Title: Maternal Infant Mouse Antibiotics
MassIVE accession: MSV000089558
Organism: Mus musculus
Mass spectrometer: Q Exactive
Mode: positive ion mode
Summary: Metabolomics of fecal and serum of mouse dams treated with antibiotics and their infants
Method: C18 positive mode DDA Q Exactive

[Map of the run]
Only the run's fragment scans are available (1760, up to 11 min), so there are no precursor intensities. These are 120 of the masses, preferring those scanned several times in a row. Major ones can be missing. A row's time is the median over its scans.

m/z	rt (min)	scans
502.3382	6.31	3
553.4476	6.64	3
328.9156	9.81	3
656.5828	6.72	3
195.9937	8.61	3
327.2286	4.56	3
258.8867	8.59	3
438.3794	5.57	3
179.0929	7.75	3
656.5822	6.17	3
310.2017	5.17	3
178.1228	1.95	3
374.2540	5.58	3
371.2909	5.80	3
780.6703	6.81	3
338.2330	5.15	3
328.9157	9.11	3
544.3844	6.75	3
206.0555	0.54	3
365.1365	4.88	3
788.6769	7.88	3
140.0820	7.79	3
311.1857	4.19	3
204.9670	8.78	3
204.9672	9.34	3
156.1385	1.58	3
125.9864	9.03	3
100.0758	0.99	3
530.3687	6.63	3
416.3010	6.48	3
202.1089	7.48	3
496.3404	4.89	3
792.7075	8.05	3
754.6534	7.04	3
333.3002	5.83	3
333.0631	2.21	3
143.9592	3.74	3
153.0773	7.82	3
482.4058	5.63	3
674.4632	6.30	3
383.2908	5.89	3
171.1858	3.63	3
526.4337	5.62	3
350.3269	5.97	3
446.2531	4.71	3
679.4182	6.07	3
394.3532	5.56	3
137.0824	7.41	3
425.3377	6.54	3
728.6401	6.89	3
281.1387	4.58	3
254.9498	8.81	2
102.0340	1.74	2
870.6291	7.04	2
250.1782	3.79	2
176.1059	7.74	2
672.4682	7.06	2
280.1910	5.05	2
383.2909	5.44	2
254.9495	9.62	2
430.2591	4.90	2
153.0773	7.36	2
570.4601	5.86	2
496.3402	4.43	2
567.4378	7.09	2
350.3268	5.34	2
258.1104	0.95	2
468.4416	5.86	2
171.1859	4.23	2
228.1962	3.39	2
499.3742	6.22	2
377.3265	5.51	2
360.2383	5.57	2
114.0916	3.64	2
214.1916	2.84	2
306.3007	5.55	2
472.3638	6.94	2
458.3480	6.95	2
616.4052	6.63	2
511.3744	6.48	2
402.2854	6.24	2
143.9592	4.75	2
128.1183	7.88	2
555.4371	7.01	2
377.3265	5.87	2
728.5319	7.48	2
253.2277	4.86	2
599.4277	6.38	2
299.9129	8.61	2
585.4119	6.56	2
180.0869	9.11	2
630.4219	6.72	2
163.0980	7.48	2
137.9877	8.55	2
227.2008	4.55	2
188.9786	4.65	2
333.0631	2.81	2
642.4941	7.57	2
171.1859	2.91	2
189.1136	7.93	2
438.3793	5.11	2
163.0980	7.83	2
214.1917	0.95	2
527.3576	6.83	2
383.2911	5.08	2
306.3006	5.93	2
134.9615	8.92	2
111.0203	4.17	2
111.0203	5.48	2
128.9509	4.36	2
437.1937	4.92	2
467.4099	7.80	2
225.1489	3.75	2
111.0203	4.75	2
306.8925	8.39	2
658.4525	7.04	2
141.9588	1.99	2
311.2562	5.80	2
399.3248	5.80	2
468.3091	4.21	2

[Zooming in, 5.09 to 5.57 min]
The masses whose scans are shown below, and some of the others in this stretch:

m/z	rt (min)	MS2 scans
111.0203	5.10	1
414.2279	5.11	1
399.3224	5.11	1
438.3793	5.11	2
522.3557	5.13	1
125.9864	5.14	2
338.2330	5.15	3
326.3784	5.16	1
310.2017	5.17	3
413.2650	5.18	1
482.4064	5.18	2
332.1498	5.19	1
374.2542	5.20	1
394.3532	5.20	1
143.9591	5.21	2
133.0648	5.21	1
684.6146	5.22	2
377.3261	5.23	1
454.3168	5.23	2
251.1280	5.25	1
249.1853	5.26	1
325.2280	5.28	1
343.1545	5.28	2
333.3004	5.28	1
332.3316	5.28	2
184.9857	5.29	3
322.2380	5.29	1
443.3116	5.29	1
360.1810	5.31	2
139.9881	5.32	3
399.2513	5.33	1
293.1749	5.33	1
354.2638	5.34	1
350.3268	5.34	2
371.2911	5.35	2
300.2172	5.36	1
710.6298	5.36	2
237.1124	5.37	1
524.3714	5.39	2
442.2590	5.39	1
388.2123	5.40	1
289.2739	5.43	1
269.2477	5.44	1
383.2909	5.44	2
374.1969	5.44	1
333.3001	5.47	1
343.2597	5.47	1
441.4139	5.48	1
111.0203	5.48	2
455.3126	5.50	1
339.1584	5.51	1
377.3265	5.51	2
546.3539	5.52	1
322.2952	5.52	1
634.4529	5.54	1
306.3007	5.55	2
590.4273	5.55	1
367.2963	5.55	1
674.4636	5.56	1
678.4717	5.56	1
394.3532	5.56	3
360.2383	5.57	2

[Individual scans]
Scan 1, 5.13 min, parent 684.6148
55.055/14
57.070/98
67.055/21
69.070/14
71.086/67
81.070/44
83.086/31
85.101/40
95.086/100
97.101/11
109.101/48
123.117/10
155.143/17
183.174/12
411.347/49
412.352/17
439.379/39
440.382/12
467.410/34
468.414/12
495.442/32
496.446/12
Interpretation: triacylglycerol; TG 38:0; C41H78O6; [M+NH4]+. Sum composition; the individual chains are not resolved.
Annotated peaks: 495.442 C31H59O4+ loss of C10H23NO2; 467.410 C29H55O4+; 439.379 C27H51O4+; 411.347 C25H47O4+; 183.174 C12H23O+; 155.143 C10H19O+; 123.117 C9H15+; 109.101 C8H13+; 97.101 C7H13+; 95.086 C7H11+; 85.101 C6H13+; 83.086 C6H11+; 81.070 C6H9+; 71.086 C5H11+; 69.070 C5H9+; 67.055 C5H7+; 57.070 C4H9+; 55.055 C4H7+

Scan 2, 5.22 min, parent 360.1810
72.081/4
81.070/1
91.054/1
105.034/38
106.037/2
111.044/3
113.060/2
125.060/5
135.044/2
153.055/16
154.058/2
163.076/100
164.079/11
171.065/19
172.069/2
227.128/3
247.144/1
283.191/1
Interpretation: Ion formula C20H26NO5+; adduct and structure open. (p = 0.92).
Annotated peaks: 171.065 C8H11O4+ loss of C12H15NO; 163.076 C10H11O2+ loss of C10H15NO3; 153.055 C8H9O3+; 125.060 C7H9O2+; 105.034 C7H5O+

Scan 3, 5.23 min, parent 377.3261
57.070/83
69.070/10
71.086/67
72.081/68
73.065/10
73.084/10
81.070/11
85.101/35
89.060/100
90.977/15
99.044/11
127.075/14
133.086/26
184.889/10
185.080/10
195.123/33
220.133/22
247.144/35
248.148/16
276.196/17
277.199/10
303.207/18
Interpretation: Likely formula C21H44O5 ([M+H]+, ion C21H45O5+). (p = 0.92).
Possible structures for C21H44O5 [M+H]+ (probability): 2-[2-[2-(2-tridecoxyethoxy)ethoxy]ethoxy]ethanol, CCCCCCCCCCCCCOCCOCCOCCOCCO 43%; 2-[2-[2-(2-tridecan-7-yloxyethoxy)ethoxy]ethoxy]ethanol, CCCCCCC(CCCCCC)OCCOCCOCCOCCO 3%; 2-[2-[2-(2-tridecan-6-yloxyethoxy)ethoxy]ethoxy]ethanol, CCCCCCCC(CCCCC)OCCOCCOCCOCCO 3%; none of these 51%
Annotated peaks: 195.123 C8H19O5+ loss of C13H26; 127.075 C7H11O2+; 99.044 C5H7O2+; 85.101 C6H13+; 81.070 C6H9+; 73.065 C4H9O+; 71.086 C5H11+; 69.070 C5H9+; 57.070 C4H9+

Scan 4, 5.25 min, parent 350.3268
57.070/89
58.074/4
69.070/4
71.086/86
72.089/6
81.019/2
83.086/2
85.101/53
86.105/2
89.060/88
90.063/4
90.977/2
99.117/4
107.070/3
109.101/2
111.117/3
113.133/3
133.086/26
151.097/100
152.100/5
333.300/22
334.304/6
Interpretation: [M+NH4]+ of C19H40O4; a weak lead is 2-[2-(2-tridecoxyethoxy)ethoxy]ethanol, CCCCCCCCCCCCCOCCOCCOCCO or something close to it. (p = 0.59).
Annotated peaks: 333.300 C19H41O4+ loss of NH3; 151.097 C6H15O4+ loss of C13H29N; 85.101 C6H13+; 71.086 C5H11+; 57.070 C4H9+

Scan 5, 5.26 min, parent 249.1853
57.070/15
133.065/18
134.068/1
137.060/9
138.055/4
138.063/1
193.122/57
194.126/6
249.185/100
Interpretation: Likely formula C16H24O2 ([M+H]+, ion C16H25O2+). (p = 0.99).
Possible structures for C16H24O2 [M+H]+ (probability): 3',5'-Bis(tert-butyl)-4'-hydroxyacetophenone, CC(=O)c1cc(C(C)(C)C)c(O)c(C(C)(C)C)c1 43%; 1-(3,5-dibutyl-4-hydroxyphenyl)ethanone, CCCCc1cc(C(C)=O)cc(CCCC)c1O 3%; none of these 54%
Annotated peaks: 249.185 precursor; 193.122 C12H17O2+ loss of C4H8; 137.060 C8H9O2+ loss of C8H16; 133.065 C9H9O+ loss of C7H16O; 57.070 C4H9+ loss of C12H16O2

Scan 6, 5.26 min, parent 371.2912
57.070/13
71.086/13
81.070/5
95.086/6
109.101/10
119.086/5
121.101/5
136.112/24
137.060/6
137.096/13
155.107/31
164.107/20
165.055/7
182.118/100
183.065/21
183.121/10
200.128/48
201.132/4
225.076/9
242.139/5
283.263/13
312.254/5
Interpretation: Ion formula C20H39N2O4+; adduct and structure open. (p = 1.00). Likely class: Fatty Acyls.
Annotated peaks: 312.254 C18H34NO3+ loss of C2H5NO; 283.263 C18H35O2+ loss of C2H4N2O2; 242.139 C12H20NO4+ loss of C8H19N; 200.128 C10H18NO3+ loss of C10H21NO; 183.065 C9H11O4+; 182.118 C10H16NO2+ loss of C10H23NO2; 165.055 C9H9O3+; 164.107 C10H14NO+; 155.107 C9H15O2+; 137.096 C9H13O+; 137.060 C8H9O2+; 136.112 C9H14N+; 121.101 C9H13+; 119.086 C9H11+; 109.101 C8H13+; 95.086 C7H11+; 81.070 C6H9+; 71.086 C5H11+; 57.070 C4H9+

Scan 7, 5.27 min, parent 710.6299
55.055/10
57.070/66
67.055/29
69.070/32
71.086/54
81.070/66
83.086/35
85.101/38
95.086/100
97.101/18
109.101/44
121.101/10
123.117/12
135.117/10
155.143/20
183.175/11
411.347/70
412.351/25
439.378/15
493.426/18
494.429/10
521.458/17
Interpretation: triacylglycerol; TG 40:1; C43H80O6; [M+NH4]+. Sum composition; the individual chains are not resolved.
Annotated peaks: 521.458 C33H61O4+ loss of C10H23NO2; 493.426 C31H57O4+; 439.378 C27H51O4+; 411.347 C25H47O4+; 183.175 C12H23O+; 155.143 C10H19O+; 135.117 C10H15+; 123.117 C9H15+; 121.101 C9H13+; 109.101 C8H13+; 97.101 C7H13+; 95.086 C7H11+; 85.101 C6H13+; 83.086 C6H11+; 81.070 C6H9+; 71.086 C5H11+; 69.070 C5H9+; 67.055 C5H7+; 57.070 C4H9+; 55.055 C4H7+

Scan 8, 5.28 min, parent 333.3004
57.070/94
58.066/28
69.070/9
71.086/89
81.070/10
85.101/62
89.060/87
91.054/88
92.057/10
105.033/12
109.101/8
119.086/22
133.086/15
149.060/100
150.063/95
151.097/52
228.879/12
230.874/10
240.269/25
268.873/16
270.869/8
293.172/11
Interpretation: Elutes with scan 4, and the two masses fit one molecule, C19H40O4, as [M+NH4]+ there and [M+H]+ here. The ion is then C19H41O4+.
Possible structures for C19H40O4 [M+H]+ (probability): 2-[2-(2-tridecoxyethoxy)ethoxy]ethanol, CCCCCCCCCCCCCOCCOCCOCCO 45%; 2-[2-[2-(11-methyldodecoxy)ethoxy]ethoxy]ethanol, CC(C)CCCCCCCCCCOCCOCCOCCO 5%; none of these 50%
Annotated peaks: 151.097 C6H15O4+ loss of C13H26; 119.086 C9H11+; 109.101 C8H13+; 91.054 C7H7+; 85.101 C6H13+; 81.070 C6H9+; 71.086 C5H11+; 69.070 C5H9+; 57.070 C4H9+

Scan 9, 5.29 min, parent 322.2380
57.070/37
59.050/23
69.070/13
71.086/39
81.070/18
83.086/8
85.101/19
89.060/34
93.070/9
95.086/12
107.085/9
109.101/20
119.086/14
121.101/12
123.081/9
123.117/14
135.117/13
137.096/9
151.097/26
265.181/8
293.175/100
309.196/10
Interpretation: Likely formula C19H28O3 ([M+NH4]+, ion C19H32NO3+). (p = 0.71).
Annotated peaks: 265.181 C16H25O3+ loss of C3H7N; 137.096 C9H13O+ loss of C10H19NO2; 135.117 C10H15+ loss of C9H17NO3; 123.117 C9H15+ loss of C10H17NO3; 123.081 C8H11O+ loss of C11H21NO2; 121.101 C9H13+; 119.086 C9H11+; 109.101 C8H13+; 107.085 C8H11+; 95.086 C7H11+; 93.070 C7H9+; 85.101 C6H13+; 83.086 C6H11+; 81.070 C6H9+; 71.086 C5H11+; 69.070 C5H9+; 59.050 C3H7O+; 57.070 C4H9+

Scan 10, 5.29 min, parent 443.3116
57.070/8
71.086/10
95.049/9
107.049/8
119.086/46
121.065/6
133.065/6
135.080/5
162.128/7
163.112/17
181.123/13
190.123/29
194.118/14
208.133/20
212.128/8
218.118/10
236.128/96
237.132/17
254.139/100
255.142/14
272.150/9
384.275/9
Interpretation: Candidate ion formulas, none certain: C23H43N2O6+ 0.63. If C23H43N2O6+: peaks explained: 384.275 C21H38NO5+, 272.150 C13H22NO5+, 254.139 C13H20NO4+, 236.128 C13H18NO3+, 218.118 C13H16NO2+, 212.128 C11H18NO3+, 208.133 C12H18NO2+, 194.118 C11H16NO2+, 190.123 C12H16NO+, 181.123 C11H17O2+, 163.112 C11H15O+, 162.128 C11H16N+, 135.080 C9H11O+, 133.065 C9H9O+, 121.065 C8H9O+, 119.086 C9H11+, 107.049 C7H7O+, 95.049 C6H7O+, 71.086 C5H11+, 57.070 C4H9+. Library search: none.

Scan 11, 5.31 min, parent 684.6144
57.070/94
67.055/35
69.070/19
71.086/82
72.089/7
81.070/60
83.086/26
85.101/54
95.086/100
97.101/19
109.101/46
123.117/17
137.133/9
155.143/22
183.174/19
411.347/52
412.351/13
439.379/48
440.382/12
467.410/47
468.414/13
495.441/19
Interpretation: [M+NH4]+ of TG 38:0, C41H78O6 (rule-based lipid annotation).
Annotated peaks: 495.441 C31H59O4+ loss of C10H23NO2; 467.410 C29H55O4+; 439.379 C27H51O4+; 411.347 C25H47O4+; 183.174 C12H23O+; 155.143 C10H19O+; 137.133 C10H17+; 123.117 C9H15+; 109.101 C8H13+; 97.101 C7H13+; 95.086 C7H11+; 85.101 C6H13+; 83.086 C6H11+; 81.070 C6H9+; 71.086 C5H11+; 69.070 C5H9+; 67.055 C5H7+; 57.070 C4H9+

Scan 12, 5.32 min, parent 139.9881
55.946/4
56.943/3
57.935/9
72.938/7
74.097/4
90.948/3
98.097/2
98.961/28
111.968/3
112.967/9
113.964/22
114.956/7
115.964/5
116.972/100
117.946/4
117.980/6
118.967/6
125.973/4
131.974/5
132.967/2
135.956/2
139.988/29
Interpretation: Reads as inorganic or metal-containing ion. (p = 0.80)

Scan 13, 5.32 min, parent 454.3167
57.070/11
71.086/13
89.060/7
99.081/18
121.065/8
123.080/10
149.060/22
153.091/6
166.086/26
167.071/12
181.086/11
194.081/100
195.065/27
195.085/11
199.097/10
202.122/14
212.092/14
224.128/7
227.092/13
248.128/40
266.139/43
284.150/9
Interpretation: Candidate ion formulas, none certain: C25H44NO6+ 0.87. If C25H44NO6+: assigned ions: 284.150 C14H22NO5+, 266.139 C14H20NO4+, 248.128 C14H18NO3+, 227.092 C11H15O5+, 224.128 C12H18NO3+, 212.092 C10H14NO4+, 202.122 C13H16NO+, 199.097 C10H15O4+, 195.065 C10H11O4+, 194.081 C10H12NO3+, 181.086 C10H13O3+, 167.071 C9H11O3+, 166.086 C9H12NO2+, 153.091 C9H13O2+, 149.060 C9H9O2+, 123.080 C8H11O+, 121.065 C8H9O+, 99.081 C6H11O+, 71.086 C5H11+, 57.070 C4H9+. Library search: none.

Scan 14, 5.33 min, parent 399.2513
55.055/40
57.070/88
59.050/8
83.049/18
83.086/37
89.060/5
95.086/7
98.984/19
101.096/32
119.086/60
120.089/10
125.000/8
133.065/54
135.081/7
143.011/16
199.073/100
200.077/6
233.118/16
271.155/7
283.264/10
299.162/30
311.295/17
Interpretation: [M+H]+ of C18H39O7P; best candidate, uncertain: Tri(butoxyethyl)phosphate, CCCCOCCOP(=O)(OCCOCCCC)OCCOCCCC. (p = 0.58).
Possible structures for C18H39O7P [M+H]+ (probability): Tri(butoxyethyl)phosphate, CCCCOCCOP(=O)(OCCOCCCC)OCCOCCCC 58%; none of these 42%
Annotated peaks: 299.162 C12H28O6P+ loss of C6H12O; 199.073 C6H16O5P+; 143.011 C2H8O5P+; 135.081 C9H11O+; 133.065 C9H9O+; 125.000 C2H6O4P+; 119.086 C9H11+; 101.096 C6H13O+; 98.984 H4O4P+; 95.086 C7H11+; 89.060 C4H9O2+; 83.086 C6H11+; 83.049 C5H7O+; 59.050 C3H7O+; 57.070 C4H9+; 55.055 C4H7+

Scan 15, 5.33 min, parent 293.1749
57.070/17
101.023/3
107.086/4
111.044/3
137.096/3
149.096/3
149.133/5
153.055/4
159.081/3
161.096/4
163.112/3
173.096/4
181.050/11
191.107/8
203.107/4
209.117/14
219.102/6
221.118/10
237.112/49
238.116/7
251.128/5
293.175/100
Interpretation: Ion formula C17H25O4+; adduct and structure open. (p = 1.00).
Annotated peaks: 293.175 precursor; 251.128 C14H19O4+ loss of C3H6; 237.112 C13H17O4+ loss of C4H8; 221.118 C13H17O3+ loss of C4H8O; 219.102 C13H15O3+ loss of C4H10O; 209.117 C12H17O3+ loss of C5H8O; 203.107 C13H15O2+ loss of C4H10O2; 191.107 C12H15O2+ loss of C5H10O2; 181.050 C9H9O4+ loss of C8H16; 173.096 C12H13O+ loss of C5H12O3; 163.112 C11H15O+ loss of C6H10O3; 161.096 C11H13O+ loss of C6H12O3; 159.081 C11H11O+ loss of C6H14O3; 153.055 C8H9O3+ loss of C9H16O; 149.133 C11H17+ loss of C6H8O4; 149.096 C10H13O+ loss of C7H12O3; 137.096 C9H13O+ loss of C8H12O3; 111.044 C6H7O2+ loss of C11H18O2; 107.086 C8H11+ loss of C9H14O4; 101.023 C4H5O3+ loss of C13H20O; 57.070 C4H9+

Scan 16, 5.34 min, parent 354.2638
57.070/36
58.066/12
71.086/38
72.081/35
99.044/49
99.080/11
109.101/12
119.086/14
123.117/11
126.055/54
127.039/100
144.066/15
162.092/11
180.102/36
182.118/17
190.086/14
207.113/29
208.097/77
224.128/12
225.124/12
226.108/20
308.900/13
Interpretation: Ion formula probably C20H36NO4+. This scan alone may not settle the call. (p = 0.71).
Annotated peaks: 226.108 C11H16NO4+ loss of C9H20; 224.128 C12H18NO3+ loss of C8H18O; 190.086 C11H12NO2+; 182.118 C10H16NO2+ loss of C10H20O2; 180.102 C10H14NO2+ loss of C10H22O2; 162.092 C10H12NO+; 144.066 C6H10NO3+; 127.039 C6H7O3+; 126.055 C6H8NO2+; 123.117 C9H15+; 119.086 C9H11+; 109.101 C8H13+; 99.080 C6H11O+; 99.044 C5H7O2+; 72.081 C4H10N+; 71.086 C5H11+; 58.066 C3H8N+; 57.070 C4H9+

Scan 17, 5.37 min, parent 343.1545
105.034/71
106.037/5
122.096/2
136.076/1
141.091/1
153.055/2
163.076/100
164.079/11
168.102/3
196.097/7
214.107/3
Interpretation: [M+H]+ of C20H22O5; best candidate, uncertain: Di(propylene glycol) dibenzoate, CC(COCC(C)OC(=O)c1ccccc1)OC(=O)c1ccccc1. (p = 0.61).
Possible structures for C20H22O5 [M+H]+ (probability): Di(propylene glycol) dibenzoate, CC(COCC(C)OC(=O)c1ccccc1)OC(=O)c1ccccc1 61%; 2-(2-benzoyloxypropoxy)propyl benzoate, CC(COC(=O)c1ccccc1)OCC(C)OC(=O)c1ccccc1 11%; 3-(3-benzoyloxypropoxy)propyl benzoate, O=C(OCCCOCCCOC(=O)c1ccccc1)c1ccccc1 10%; 2-(1-benzoyloxypropan-2-yloxy)propyl benzoate, CC(COC(=O)c1ccccc1)OC(C)COC(=O)c1ccccc1 9%; none of these 9%
Annotated peaks: 163.076 C10H11O2+ loss of C10H12O3; 105.034 C7H5O+

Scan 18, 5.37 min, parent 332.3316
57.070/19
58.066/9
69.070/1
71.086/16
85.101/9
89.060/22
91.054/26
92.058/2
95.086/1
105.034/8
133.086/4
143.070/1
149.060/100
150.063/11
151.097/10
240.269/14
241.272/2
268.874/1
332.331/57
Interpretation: Ion formula C23H42N+; adduct and structure open. Some main peaks are unassigned, so the spectrum may be mixed.

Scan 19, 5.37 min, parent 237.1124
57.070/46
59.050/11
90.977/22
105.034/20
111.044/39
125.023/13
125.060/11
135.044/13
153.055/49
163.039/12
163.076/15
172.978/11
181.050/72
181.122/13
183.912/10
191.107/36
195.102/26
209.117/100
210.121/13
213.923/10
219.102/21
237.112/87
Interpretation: Ion formula C13H17O4+; adduct and structure open. (p = 0.99).
Annotated peaks: 237.112 precursor; 219.102 C13H15O3+ loss of H2O; 209.117 C12H17O3+ loss of CO; 195.102 C11H15O3+ loss of C2H2O; 191.107 C12H15O2+ loss of CH2O2; 181.122 C11H17O2+ loss of C2O2; 181.050 C9H9O4+ loss of C4H8; 163.076 C10H11O2+ loss of C3H6O2; 163.039 C9H7O3+ loss of C4H10O; 153.055 C8H9O3+ loss of C5H8O; 135.044 C8H7O2+ loss of C5H10O2; 125.060 C7H9O2+ loss of C6H8O2; 125.023 C6H5O3+ loss of C7H12O; 111.044 C6H7O2+ loss of C7H10O2; 105.034 C7H5O+ loss of C6H12O3; 59.050 C3H7O+ loss of C10H10O3; 57.070 C4H9+ loss of C9H8O4

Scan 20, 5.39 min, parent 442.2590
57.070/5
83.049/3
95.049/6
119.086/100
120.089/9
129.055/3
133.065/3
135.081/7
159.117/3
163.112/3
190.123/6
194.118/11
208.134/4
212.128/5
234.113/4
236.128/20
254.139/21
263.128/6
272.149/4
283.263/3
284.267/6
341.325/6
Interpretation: Ion formula probably C26H36NO5+. The call may need more than this one scan. (p = 0.51).
Annotated peaks: 272.149 C13H22NO5+ loss of C13H14; 263.128 C15H19O4+ loss of C11H17NO; 254.139 C13H20NO4+ loss of C13H16O; 236.128 C13H18NO3+; 212.128 C11H18NO3+; 208.134 C12H18NO2+; 194.118 C11H16NO2+; 190.123 C12H16NO+; 135.081 C9H11O+; 119.086 C9H11+; 95.049 C6H7O+; 57.070 C4H9+

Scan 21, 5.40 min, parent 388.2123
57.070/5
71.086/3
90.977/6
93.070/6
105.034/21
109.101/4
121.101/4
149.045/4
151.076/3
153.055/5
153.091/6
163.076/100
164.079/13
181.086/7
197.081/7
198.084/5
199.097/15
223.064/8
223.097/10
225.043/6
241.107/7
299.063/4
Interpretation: Likely formula C22H26O5 ([M+NH4]+, ion C22H30NO5+). (p = 0.82).
Annotated peaks: 241.107 C12H17O5+ loss of C10H13N; 223.097 C12H15O4+ loss of C10H15NO; 199.097 C10H15O4+ loss of C12H15NO; 197.081 C10H13O4+ loss of C12H17NO; 181.086 C10H13O3+; 163.076 C10H11O2+; 153.091 C9H13O2+; 153.055 C8H9O3+; 149.045 C5H9O5+; 105.034 C7H5O+; 93.070 C7H9+; 57.070 C4H9+

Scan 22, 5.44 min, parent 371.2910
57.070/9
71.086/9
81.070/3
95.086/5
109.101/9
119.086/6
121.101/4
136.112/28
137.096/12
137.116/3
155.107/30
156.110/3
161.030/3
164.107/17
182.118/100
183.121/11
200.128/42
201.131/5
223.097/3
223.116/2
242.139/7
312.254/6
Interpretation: Likely formula C20H35NO4 ([M+NH4]+, ion C20H39N2O4+). (p = 0.97).
Annotated peaks: 312.254 C18H34NO3+ loss of C2H5NO; 242.139 C12H20NO4+ loss of C8H19N; 200.128 C10H18NO3+ loss of C10H21NO; 182.118 C10H16NO2+ loss of C10H23NO2; 164.107 C10H14NO+; 155.107 C9H15O2+; 137.096 C9H13O+; 136.112 C9H14N+; 121.101 C9H13+; 119.086 C9H11+; 109.101 C8H13+; 95.086 C7H11+; 71.086 C5H11+; 57.070 C4H9+

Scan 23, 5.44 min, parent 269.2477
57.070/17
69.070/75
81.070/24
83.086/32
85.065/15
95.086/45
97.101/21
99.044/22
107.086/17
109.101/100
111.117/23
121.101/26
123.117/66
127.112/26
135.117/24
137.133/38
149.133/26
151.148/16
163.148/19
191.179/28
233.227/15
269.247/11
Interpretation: Likely formula C17H32O2 ([M+H]+, ion C17H33O2+). (p = 0.86).
Possible structures for C17H32O2 [M+H]+ (probability): CC(O)CC1C(C)(O)CCC2C(C)(C)CCCC21C 16%; none of these 84%
Annotated peaks: 269.247 precursor; 233.227 C17H29+ loss of 2 H2O; 191.179 C14H23+; 151.148 C11H19+ loss of C6H14O2; 137.133 C10H17+ loss of C7H16O2; 135.117 C10H15+; 127.112 C8H15O+ loss of C9H18O; 123.117 C9H15+ loss of C8H18O2; 121.101 C9H13+; 111.117 C8H15+ loss of C9H18O2; 109.101 C8H13+ loss of C9H20O2; 107.086 C8H11+; 99.044 C5H7O2+ loss of C12H26; 97.101 C7H13+ loss of C10H20O2; 95.086 C7H11+ loss of C10H22O2; 85.065 C5H9O+ loss of C12H24O; 83.086 C6H11+ loss of C11H22O2; 81.070 C6H9+ loss of C11H24O2; 69.070 C5H9+; 57.070 C4H9+

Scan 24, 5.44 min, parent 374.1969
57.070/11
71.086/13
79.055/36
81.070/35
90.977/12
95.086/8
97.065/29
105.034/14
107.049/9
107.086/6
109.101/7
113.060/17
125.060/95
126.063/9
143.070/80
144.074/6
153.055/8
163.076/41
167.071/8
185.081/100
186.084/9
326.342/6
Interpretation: Ion formula probably C21H28NO5+. (p = 0.74).
Annotated peaks: 185.081 C9H13O4+ loss of C12H15NO; 167.071 C9H11O3+; 163.076 C10H11O2+; 153.055 C8H9O3+; 143.070 C7H11O3+; 125.060 C7H9O2+; 113.060 C6H9O2+; 109.101 C8H13+; 107.086 C8H11+; 107.049 C7H7O+; 105.034 C7H5O+; 97.065 C6H9O+; 95.086 C7H11+; 81.070 C6H9+; 79.055 C6H7+; 71.086 C5H11+; 57.070 C4H9+

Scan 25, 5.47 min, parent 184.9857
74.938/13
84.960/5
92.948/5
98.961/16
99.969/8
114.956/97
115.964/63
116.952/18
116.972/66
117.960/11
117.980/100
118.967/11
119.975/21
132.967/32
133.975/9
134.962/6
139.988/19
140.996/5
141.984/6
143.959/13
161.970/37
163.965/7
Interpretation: Reads as inorganic or metal-containing ion. (p = 0.80)

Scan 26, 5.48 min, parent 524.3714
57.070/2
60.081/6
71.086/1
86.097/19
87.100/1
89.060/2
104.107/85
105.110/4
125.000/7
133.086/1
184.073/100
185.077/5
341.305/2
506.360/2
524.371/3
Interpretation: lysophosphatidylcholine; LPC 18:0; C26H54NO7P; [M+H]+. Branching and the place of the chain on the backbone are not determined.
Annotated peaks: 524.371 precursor; 184.073 C5H15NO4P+; 125.000 C2H6O4P+; 104.107 C5H14NO+; 86.097 C5H12N+; 60.081 C3H10N+

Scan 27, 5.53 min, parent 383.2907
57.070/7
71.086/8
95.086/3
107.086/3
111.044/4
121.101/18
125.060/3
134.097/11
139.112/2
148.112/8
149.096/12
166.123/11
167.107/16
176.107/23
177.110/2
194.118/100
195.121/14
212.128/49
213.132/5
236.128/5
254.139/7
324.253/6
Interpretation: Likely formula C21H35NO4 ([M+NH4]+, ion C21H39N2O4+). (p = 0.98).
Annotated peaks: 324.253 C19H34NO3+ loss of C2H5NO; 254.139 C13H20NO4+ loss of C8H19N; 212.128 C11H18NO3+ loss of C10H21NO; 194.118 C11H16NO2+ loss of C10H23NO2; 176.107 C11H14NO+; 167.107 C10H15O2+; 166.123 C10H16NO+; 149.096 C10H13O+; 148.112 C10H14N+; 134.097 C9H12N+; 121.101 C9H13+; 71.086 C5H11+; 57.070 C4H9+

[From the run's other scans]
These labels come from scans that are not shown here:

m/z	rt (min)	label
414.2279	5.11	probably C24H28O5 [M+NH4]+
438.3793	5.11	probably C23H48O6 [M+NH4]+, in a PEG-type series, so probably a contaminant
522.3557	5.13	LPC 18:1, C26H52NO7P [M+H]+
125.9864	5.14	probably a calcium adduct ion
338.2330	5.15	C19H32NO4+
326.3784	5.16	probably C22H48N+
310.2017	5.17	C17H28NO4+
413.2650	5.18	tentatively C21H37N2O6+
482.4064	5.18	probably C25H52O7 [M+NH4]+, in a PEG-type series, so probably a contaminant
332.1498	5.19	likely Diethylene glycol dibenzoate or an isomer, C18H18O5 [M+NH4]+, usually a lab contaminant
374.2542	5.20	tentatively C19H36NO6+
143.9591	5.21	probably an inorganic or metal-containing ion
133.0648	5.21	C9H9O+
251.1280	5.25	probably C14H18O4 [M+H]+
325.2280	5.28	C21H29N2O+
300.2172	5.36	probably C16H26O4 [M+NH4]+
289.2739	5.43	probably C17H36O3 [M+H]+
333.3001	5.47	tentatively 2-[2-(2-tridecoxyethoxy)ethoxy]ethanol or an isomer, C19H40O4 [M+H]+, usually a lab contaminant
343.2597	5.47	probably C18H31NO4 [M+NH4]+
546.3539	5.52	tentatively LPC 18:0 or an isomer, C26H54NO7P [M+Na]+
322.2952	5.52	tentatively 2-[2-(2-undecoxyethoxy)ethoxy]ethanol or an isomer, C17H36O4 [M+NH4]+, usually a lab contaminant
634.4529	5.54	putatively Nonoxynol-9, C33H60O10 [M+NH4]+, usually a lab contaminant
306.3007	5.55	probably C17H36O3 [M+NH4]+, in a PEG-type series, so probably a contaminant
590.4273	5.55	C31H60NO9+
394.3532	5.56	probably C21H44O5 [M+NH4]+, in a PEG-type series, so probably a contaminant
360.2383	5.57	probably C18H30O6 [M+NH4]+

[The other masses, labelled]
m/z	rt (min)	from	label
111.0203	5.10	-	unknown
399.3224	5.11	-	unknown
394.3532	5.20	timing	probably [M+NH4]+ of the molecule that gives 377.3261 (C21H44O5)
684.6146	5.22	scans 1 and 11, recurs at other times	TG 38:0, C41H78O6 [M+NH4]+ (perhaps background, or a peak's tail)
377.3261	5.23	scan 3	probably C21H44O5 [M+H]+
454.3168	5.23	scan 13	unknown
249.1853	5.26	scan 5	probably C16H24O2 [M+H]+
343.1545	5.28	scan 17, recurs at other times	tentatively Di(propylene glycol) dibenzoate, C20H22O5 [M+H]+, usually a lab contaminant (perhaps background, or a peak's tail)
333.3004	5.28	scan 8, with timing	probably [M+H]+ of the molecule that gives 350.3268 (tentatively 2-[2-(2-tridecoxyethoxy)ethoxy]ethanol or an isomer), usually a lab contaminant
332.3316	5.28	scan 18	probably C23H42N+ (the spectrum may be mixed)
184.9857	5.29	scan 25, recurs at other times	probably an inorganic or metal-containing ion (perhaps background, or a peak's tail)
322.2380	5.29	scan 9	probably C19H28O3 [M+NH4]+
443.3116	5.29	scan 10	unknown
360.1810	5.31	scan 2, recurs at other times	C20H26NO5+ (perhaps background, or a peak's tail)
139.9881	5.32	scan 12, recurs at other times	probably an inorganic or metal-containing ion (perhaps background, or a peak's tail)
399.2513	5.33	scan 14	tentatively Tri(butoxyethyl)phosphate, C18H39O7P [M+H]+, usually a lab contaminant
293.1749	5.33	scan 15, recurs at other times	C17H25O4+ (perhaps background, or a peak's tail)
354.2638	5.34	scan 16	tentatively C20H36NO4+
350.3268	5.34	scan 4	tentatively 2-[2-(2-tridecoxyethoxy)ethoxy]ethanol or an isomer, C19H40O4 [M+NH4]+, usually a lab contaminant
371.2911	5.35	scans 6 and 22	probably C20H35NO4 [M+NH4]+
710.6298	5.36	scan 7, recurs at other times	TG 40:1, C43H80O6 [M+NH4]+ (perhaps background, or a peak's tail)
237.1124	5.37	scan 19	C13H17O4+
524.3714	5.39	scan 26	LPC 18:0, C26H54NO7P [M+H]+
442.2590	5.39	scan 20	tentatively C26H36NO5+
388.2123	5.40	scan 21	probably C22H26O5 [M+NH4]+
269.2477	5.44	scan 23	probably C17H32O2 [M+H]+
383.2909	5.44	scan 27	probably C21H35NO4 [M+NH4]+
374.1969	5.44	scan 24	tentatively C21H28NO5+
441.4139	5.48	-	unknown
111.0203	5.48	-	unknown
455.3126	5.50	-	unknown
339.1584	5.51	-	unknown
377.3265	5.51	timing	probably [M+H]+ of the molecule that gives 394.3532 (C21H44O5), in a PEG-type series, so probably a contaminant
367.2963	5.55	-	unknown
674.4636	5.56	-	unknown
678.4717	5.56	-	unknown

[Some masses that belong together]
- At 5.23 min, 2 masses probably come from one molecule, C21H44O5: 377.3261 [M+H]+ and 394.3532 [M+NH4]+.
- At 5.34 min, 2 masses probably come from one molecule, tentatively 2-[2-(2-tridecoxyethoxy)ethoxy]ethanol or an isomer (C19H40O4), usually a lab contaminant: 350.3268 [M+NH4]+ and 333.3004 [M+H]+.
- At 5.56 min, 2 masses probably come from one molecule, C21H44O5, in a PEG-type series, so probably a contaminant: 394.3532 [M+NH4]+ and 377.3265 [M+H]+.